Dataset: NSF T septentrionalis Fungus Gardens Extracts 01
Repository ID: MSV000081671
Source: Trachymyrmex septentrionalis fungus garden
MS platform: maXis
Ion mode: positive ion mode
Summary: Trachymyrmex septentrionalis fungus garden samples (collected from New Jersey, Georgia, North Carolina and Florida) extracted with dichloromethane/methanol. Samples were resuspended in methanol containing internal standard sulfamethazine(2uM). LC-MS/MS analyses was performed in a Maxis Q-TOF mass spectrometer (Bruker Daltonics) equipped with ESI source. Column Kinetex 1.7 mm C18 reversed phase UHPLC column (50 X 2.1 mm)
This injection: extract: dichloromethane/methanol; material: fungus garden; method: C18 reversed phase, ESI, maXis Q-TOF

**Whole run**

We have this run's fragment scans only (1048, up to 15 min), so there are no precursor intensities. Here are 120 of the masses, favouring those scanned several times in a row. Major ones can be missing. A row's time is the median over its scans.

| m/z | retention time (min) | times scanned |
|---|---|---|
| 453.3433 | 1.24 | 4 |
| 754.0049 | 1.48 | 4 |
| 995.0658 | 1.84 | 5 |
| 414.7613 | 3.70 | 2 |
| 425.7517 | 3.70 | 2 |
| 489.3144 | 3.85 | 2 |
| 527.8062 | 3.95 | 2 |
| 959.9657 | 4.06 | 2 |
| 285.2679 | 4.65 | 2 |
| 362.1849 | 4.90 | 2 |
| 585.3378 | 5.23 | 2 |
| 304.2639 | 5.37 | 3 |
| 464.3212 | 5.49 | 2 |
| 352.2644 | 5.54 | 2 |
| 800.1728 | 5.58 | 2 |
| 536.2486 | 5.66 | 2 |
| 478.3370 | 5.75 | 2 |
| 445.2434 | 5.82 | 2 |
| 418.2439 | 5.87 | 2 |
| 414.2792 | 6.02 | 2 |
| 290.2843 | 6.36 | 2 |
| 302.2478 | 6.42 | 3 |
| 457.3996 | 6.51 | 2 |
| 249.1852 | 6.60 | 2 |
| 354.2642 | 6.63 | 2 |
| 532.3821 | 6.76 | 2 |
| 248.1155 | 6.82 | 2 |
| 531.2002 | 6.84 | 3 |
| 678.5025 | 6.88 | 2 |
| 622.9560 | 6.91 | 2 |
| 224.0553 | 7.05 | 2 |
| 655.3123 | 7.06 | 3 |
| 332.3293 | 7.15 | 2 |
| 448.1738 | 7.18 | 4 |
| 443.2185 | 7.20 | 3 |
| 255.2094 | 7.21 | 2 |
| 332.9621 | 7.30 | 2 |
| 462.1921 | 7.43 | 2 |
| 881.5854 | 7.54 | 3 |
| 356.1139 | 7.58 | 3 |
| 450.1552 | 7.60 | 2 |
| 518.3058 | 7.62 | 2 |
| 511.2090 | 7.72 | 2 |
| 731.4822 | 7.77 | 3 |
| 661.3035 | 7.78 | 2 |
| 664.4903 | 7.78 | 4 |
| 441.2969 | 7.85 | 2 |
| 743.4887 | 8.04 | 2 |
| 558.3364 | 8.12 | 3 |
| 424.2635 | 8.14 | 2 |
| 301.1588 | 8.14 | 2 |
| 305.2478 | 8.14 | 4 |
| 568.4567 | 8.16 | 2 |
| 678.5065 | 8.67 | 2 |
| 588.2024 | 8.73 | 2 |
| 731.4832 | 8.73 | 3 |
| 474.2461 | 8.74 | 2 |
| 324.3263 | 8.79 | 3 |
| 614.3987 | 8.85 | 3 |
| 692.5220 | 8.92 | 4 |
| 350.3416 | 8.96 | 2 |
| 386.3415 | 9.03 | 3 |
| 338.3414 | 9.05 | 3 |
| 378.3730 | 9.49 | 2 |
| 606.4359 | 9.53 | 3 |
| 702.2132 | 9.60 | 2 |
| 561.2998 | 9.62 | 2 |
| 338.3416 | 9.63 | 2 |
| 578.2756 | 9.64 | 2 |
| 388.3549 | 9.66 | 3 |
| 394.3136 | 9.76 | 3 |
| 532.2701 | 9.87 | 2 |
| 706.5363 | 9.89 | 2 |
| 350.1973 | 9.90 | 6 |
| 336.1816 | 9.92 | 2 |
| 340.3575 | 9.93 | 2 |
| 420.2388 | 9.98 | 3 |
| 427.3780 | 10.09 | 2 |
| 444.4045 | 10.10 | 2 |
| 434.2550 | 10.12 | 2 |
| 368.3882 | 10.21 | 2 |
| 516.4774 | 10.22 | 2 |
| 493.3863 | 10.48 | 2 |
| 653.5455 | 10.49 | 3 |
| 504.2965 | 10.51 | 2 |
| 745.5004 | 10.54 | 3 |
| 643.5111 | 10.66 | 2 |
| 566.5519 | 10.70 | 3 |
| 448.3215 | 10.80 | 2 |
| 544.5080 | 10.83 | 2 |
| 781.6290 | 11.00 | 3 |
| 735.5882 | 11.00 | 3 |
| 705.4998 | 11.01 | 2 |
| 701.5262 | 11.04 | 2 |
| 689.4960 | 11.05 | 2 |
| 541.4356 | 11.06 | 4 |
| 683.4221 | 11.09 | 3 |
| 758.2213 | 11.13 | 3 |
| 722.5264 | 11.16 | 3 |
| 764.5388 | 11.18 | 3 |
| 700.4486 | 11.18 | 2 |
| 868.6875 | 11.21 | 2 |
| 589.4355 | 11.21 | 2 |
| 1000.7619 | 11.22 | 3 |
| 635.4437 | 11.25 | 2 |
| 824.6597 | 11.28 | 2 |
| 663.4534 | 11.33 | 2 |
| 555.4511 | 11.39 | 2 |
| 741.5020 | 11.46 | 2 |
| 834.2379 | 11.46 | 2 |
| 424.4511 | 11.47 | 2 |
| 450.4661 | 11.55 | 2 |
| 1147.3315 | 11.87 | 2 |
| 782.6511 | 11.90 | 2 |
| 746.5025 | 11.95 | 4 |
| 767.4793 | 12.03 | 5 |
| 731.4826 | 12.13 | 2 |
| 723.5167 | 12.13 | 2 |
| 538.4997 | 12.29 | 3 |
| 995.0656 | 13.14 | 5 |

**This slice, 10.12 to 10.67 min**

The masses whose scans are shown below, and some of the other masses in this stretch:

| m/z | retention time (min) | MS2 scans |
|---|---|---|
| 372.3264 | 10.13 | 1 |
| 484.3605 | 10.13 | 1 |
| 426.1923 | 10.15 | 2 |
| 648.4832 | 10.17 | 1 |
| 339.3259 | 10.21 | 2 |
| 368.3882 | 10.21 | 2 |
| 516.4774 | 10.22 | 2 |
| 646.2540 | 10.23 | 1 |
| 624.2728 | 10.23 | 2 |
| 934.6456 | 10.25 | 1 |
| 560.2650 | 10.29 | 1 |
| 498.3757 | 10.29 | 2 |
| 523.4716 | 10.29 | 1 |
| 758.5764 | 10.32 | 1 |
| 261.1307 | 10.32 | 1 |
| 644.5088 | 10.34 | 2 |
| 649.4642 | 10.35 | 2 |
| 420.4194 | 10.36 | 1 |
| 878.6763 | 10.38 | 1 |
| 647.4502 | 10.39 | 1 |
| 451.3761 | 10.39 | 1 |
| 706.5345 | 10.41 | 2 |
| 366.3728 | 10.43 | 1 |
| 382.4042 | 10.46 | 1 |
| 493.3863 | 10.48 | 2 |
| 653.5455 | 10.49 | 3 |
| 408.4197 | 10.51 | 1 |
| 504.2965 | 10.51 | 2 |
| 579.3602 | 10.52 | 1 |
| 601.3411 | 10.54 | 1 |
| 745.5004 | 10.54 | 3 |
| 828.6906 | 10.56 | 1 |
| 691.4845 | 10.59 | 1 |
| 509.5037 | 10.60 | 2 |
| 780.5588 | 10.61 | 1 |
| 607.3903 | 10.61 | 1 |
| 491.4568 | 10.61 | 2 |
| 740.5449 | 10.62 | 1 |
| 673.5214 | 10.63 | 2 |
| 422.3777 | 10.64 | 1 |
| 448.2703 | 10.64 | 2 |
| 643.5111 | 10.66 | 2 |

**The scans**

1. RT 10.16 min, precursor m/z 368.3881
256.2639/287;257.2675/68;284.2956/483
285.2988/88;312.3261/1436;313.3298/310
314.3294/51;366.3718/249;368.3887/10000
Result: Ion C24H50NO+, likely [M+H]+ of C24H49NO; structure open. Confidence 0.98. Likely class: Fatty Acyls.
Peak assignments: 368.3887: precursor | 312.3261: C20H42NO+ | 284.2956: C18H38NO+ | 256.2639: C16H34NO+

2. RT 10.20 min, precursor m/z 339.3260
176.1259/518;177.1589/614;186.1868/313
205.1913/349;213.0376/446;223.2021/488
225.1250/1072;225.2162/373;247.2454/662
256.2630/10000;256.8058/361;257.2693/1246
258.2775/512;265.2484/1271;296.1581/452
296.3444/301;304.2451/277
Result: Tentative composition C22H43O2+. This scan alone may not settle the call. Some main peaks are unassigned, so the spectrum may be mixed.

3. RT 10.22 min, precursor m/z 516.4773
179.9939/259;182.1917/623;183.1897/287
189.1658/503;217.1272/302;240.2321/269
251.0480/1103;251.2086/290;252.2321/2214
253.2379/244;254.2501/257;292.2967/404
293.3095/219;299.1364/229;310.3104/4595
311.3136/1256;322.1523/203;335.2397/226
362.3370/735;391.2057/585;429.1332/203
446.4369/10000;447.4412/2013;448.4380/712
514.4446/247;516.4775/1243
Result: Tentative composition C34H62NO2+. This scan alone may not settle the call. Confidence 0.79.
Peak assignments: 516.4775: precursor | 446.4369: C30H56NO+ | 310.3104: C20H40NO+ | 252.2321: C16H30NO+

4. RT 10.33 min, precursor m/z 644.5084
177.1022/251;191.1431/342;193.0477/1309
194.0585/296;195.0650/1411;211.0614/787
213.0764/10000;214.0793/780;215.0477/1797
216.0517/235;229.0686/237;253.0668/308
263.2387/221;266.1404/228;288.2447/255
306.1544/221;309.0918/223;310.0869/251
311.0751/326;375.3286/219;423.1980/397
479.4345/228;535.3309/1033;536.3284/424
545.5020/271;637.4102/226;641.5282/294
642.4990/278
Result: Tentative composition C36H70NO8+. This scan alone may not settle the call. Confidence 0.69.
Peak assignments: 213.0764: C10H13O5+ | 195.0650: C10H11O4+

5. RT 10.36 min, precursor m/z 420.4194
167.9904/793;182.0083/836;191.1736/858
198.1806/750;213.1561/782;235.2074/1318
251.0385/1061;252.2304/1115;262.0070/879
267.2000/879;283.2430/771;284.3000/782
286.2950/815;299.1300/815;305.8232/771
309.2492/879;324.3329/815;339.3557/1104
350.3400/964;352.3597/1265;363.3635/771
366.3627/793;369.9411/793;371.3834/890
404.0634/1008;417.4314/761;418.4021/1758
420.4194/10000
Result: Tentative composition C28H54NO+. This scan alone may not settle the call.

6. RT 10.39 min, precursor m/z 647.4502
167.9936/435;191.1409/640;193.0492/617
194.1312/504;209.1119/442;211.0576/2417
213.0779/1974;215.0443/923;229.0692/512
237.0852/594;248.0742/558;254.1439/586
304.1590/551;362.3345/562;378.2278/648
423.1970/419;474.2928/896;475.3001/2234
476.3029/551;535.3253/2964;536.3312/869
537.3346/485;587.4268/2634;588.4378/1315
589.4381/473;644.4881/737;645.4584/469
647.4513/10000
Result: Tentative composition C36H64NaO8+. This scan alone may not settle the call.

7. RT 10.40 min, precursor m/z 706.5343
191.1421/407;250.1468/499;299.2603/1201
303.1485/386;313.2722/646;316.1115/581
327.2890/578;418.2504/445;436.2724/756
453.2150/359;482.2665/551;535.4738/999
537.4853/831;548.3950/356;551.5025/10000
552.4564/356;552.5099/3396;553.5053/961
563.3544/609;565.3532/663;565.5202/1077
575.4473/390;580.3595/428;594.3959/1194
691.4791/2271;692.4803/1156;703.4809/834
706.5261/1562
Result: Tentatively the lipid PE 33:0 (C38H76NO8P, [M+H]+). Confidence 0.61.
Peak assignments: 565.5202: C36H69O4+ | 551.5025: C35H67O4+ | 537.4853: C34H65O4+ | 327.2890: C20H39O3+ | 313.2722: C19H37O3+ | 299.2603: C21H33N+• | 191.1421: C13H19O+

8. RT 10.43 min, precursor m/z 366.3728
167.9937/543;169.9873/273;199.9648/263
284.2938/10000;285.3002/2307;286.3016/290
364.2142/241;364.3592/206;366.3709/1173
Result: Ion C24H48NO+, likely [M+H]+ of C24H47NO; structure open. This scan alone may not settle the call. Confidence 0.84.
Peak assignments: 366.3709: precursor | 284.2938: C18H38NO+
Possible structures for C24H47NO [M+H]+ (probability): N-cyclohexyloctadecanamide, CCCCCCCCCCCCCCCCCC(=O)NC1CCCCC1, p=0.23 | something else, p=0.77

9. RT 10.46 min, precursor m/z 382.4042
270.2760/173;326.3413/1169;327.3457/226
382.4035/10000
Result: Ion C25H52NO+, likely [M+H]+ of C25H51NO; structure open. Confidence 0.94.
Peak assignments: 382.4035: precursor | 326.3413: C21H44NO+

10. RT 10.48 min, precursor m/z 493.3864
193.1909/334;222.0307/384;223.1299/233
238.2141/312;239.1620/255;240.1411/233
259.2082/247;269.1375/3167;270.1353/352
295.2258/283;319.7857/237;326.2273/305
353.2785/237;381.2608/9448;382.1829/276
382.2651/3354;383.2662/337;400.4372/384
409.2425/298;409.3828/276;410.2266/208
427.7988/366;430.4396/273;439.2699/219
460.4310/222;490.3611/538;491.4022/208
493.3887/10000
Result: Ion C28H54NaO5+, likely [M+Na]+ of C28H54O5; structure open. This scan alone may not settle the call. Confidence 0.78.
Peak assignments: 493.3887: precursor | 381.2608: C20H38NaO5+
Possible structures for C28H54O5 [M+Na]+ (probability): 2-ethylhexyl 6-[6-(2-ethylhexoxy)-6-oxohexoxy]hexanoate, CCCCC(CC)COC(=O)CCCCCOCCCCCC(=O)OCC(CC)CCCC, p=0.17 | something else, p=0.83

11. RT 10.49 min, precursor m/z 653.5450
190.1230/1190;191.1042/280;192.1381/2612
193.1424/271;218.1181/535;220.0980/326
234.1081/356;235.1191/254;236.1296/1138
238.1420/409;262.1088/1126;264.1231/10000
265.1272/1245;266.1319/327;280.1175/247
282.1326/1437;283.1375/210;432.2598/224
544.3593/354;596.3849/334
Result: Tentative composition C38H73N2O6+. Another ion of the same compound would help confirm this. Confidence 0.63.
Peak assignments: 282.1326: C14H20NO5+ | 264.1231: C14H18NO4+ | 236.1296: C16H16N2+• | 218.1181: C13H16NO2+ | 192.1381: C12H18NO+ | 190.1230: C12H16NO+

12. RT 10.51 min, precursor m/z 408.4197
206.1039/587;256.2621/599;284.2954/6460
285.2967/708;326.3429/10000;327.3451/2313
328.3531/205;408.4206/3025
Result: Ion C27H54NO+, likely [M+H]+ of C27H53NO; structure open. Confidence 0.96. Likely class: Fatty Acyls.
Peak assignments: 408.4206: precursor | 326.3429: C21H44NO+ | 284.2954: C18H38NO+ | 256.2621: C16H34NO+

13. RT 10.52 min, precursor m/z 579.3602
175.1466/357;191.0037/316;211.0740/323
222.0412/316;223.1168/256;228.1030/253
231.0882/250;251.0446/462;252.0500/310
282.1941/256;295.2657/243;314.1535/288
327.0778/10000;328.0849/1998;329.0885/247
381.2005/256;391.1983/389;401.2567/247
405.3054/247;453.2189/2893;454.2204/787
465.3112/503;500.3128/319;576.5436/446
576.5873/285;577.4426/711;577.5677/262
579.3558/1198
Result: Ion formula C36H52O4P+; adduct and structure open. Confidence 0.90. Likely class: Organic phosphoric acids and derivatives.
Peak assignments: 579.3558: precursor | 465.3112: C27H46O4P+ | 453.2189: C27H34O4P+ | 328.0849: C18H17O4P+• | 327.0778: C18H16O4P+

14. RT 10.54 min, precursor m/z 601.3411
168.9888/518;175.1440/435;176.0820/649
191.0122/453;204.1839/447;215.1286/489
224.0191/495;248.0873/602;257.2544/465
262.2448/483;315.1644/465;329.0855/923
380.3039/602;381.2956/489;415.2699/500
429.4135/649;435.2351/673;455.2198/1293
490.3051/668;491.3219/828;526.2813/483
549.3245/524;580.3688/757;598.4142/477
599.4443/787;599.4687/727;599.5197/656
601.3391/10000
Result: Tentative composition C36H51NaO4P+. Another ion of the same compound would help confirm this.

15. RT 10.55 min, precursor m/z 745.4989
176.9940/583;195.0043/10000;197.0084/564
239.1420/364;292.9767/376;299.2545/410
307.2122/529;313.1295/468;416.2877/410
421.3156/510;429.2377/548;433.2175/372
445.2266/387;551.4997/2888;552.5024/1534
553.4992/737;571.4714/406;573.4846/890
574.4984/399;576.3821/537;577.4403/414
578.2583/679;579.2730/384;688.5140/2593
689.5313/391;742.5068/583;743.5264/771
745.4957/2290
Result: Ion C38H75NaO10P+, likely [M+Na]+ of C38H75O10P; structure open. Confidence 0.93. Likely class: Glycerophospholipids.
Peak assignments: 745.4957: precursor | 577.4403: C35H62O4P+ | 551.4997: C33H68NaO4+ | 429.2377: C20H39NaO6P+ | 421.3156: C22H45O7+ | 307.2122: C15H31O6+

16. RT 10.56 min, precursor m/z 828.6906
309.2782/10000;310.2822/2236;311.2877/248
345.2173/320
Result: [M+NH4]+ of C48H90O9; a weak lead is CCCCCCCCC=CCCCCCCCC(=O)OCCOCCOCCOCCOCCOCCOC(=O)CCCCCCCC=CCCCCCCCC or something close to it. Confidence 0.65. Likely class: Glycerolipids.
Peak assignments: 309.2782: C20H37O2+

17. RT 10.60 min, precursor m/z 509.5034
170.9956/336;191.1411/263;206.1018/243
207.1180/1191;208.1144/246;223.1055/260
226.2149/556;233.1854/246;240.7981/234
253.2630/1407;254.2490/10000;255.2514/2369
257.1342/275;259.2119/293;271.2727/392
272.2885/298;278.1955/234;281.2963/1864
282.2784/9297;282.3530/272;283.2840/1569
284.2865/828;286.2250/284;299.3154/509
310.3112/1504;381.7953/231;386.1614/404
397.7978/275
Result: Ion formula C32H65N2O2+; adduct and structure open. This scan alone may not settle the call.

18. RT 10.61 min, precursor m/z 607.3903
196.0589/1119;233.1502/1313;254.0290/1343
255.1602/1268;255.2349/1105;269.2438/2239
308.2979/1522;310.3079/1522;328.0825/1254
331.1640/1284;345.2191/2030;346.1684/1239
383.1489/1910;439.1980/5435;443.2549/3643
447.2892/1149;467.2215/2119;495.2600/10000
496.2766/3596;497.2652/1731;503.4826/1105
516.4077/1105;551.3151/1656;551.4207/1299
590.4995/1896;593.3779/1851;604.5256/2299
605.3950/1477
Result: Tentative composition C38H56O4P+. This scan alone may not settle the call. Some main peaks are unassigned, so the spectrum may be mixed.

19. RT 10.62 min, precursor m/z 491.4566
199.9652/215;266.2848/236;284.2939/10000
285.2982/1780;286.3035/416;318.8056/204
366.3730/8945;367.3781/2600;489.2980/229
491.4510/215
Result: Tentative composition C31H59N2O2+. Another ion of the same compound would help confirm this. Confidence 0.66.
Peak assignments: 491.4510: precursor | 366.3730: C24H48NO+ | 284.2939: C18H38NO+

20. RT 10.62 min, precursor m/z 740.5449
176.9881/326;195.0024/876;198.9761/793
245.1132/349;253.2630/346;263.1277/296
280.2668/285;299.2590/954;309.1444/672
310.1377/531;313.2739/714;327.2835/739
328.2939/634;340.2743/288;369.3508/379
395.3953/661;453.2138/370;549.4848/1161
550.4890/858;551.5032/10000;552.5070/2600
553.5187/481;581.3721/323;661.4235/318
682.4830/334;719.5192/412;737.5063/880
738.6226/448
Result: Comes out with scan 15, and the two masses fit one molecule, C38H75O10P, as [M+Na]+ there and [M+NH4]+ here. Lipid: PG 32:0 (C38H75O10P, [M+NH4]+). Only the total of carbons and double bonds is known.
Peak assignments: 553.5187: C35H69O4+ | 551.5032: C35H67O4+ | 549.4848: C35H65O4+ | 313.2739: C19H37O3+ | 309.1444: C13H26O6P+ | 299.2590: C18H35O3+

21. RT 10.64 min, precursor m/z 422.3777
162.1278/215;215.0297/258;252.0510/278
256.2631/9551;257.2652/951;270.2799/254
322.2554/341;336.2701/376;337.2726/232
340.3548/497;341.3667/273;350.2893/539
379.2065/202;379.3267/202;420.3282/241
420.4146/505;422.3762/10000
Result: Tentative composition C30H48N+. This scan alone may not settle the call.

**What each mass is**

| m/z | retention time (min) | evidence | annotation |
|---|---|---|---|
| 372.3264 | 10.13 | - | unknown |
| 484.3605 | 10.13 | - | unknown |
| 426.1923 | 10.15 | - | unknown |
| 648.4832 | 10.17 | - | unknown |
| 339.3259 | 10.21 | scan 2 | tentatively C22H43O2+ (the spectrum may be mixed) |
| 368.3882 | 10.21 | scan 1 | probably C24H49NO [M+H]+ |
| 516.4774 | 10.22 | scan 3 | tentatively C34H62NO2+ |
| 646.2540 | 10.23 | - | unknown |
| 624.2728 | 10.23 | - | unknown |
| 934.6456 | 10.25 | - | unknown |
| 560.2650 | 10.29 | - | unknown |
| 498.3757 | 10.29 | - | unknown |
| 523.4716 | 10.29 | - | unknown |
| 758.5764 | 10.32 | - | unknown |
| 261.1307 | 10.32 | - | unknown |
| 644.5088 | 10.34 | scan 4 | tentatively C36H70NO8+ |
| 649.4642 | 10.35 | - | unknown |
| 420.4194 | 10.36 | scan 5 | tentatively C28H54NO+ |
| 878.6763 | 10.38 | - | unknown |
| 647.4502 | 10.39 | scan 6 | tentatively C36H64NaO8+ |
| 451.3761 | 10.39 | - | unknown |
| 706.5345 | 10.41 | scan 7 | tentatively PE 33:0, C38H76NO8P [M+H]+ |
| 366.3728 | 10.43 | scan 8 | probably C24H47NO [M+H]+ |
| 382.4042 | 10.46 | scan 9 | probably C25H51NO [M+H]+ |
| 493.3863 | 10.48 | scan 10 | probably C28H54O5 [M+Na]+ |
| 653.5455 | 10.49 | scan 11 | tentatively C38H73N2O6+ |
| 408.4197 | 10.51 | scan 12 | probably C27H53NO [M+H]+ |
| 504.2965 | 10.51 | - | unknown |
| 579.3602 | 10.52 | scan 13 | C36H52O4P+ |
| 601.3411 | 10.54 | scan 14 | tentatively C36H51NaO4P+ |
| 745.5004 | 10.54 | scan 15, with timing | probably [M+Na]+ of the molecule that gives 740.5449 (PG 32:0 or its isomer BMP) |
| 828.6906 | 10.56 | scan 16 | tentatively CCCCCCCCC=CCCCCCCCC(=O)OCCOCCOCCOCCOCCOCCOC(=O)CCCCCCCC=CCCCCCCCC or an isomer, C48H90O9 [M+NH4]+, usually a lab contaminant |
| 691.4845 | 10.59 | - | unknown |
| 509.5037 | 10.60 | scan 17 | probably C32H65N2O2+ |
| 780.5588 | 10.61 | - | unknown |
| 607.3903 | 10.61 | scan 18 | tentatively C38H56O4P+ (the spectrum may be mixed) |
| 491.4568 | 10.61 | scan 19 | tentatively C31H59N2O2+ |
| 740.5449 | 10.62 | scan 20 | PG 32:0 or its isomer BMP, C38H75O10P [M+NH4]+ |
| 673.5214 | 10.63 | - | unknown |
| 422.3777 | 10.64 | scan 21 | tentatively C30H48N+ |
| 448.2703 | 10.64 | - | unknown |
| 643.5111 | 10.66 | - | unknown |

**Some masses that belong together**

- At 10.62 min, 2 masses probably come from one molecule, PG 32:0 or its isomer BMP (C38H75O10P): 740.5449 [M+NH4]+ and 745.5004 [M+Na]+.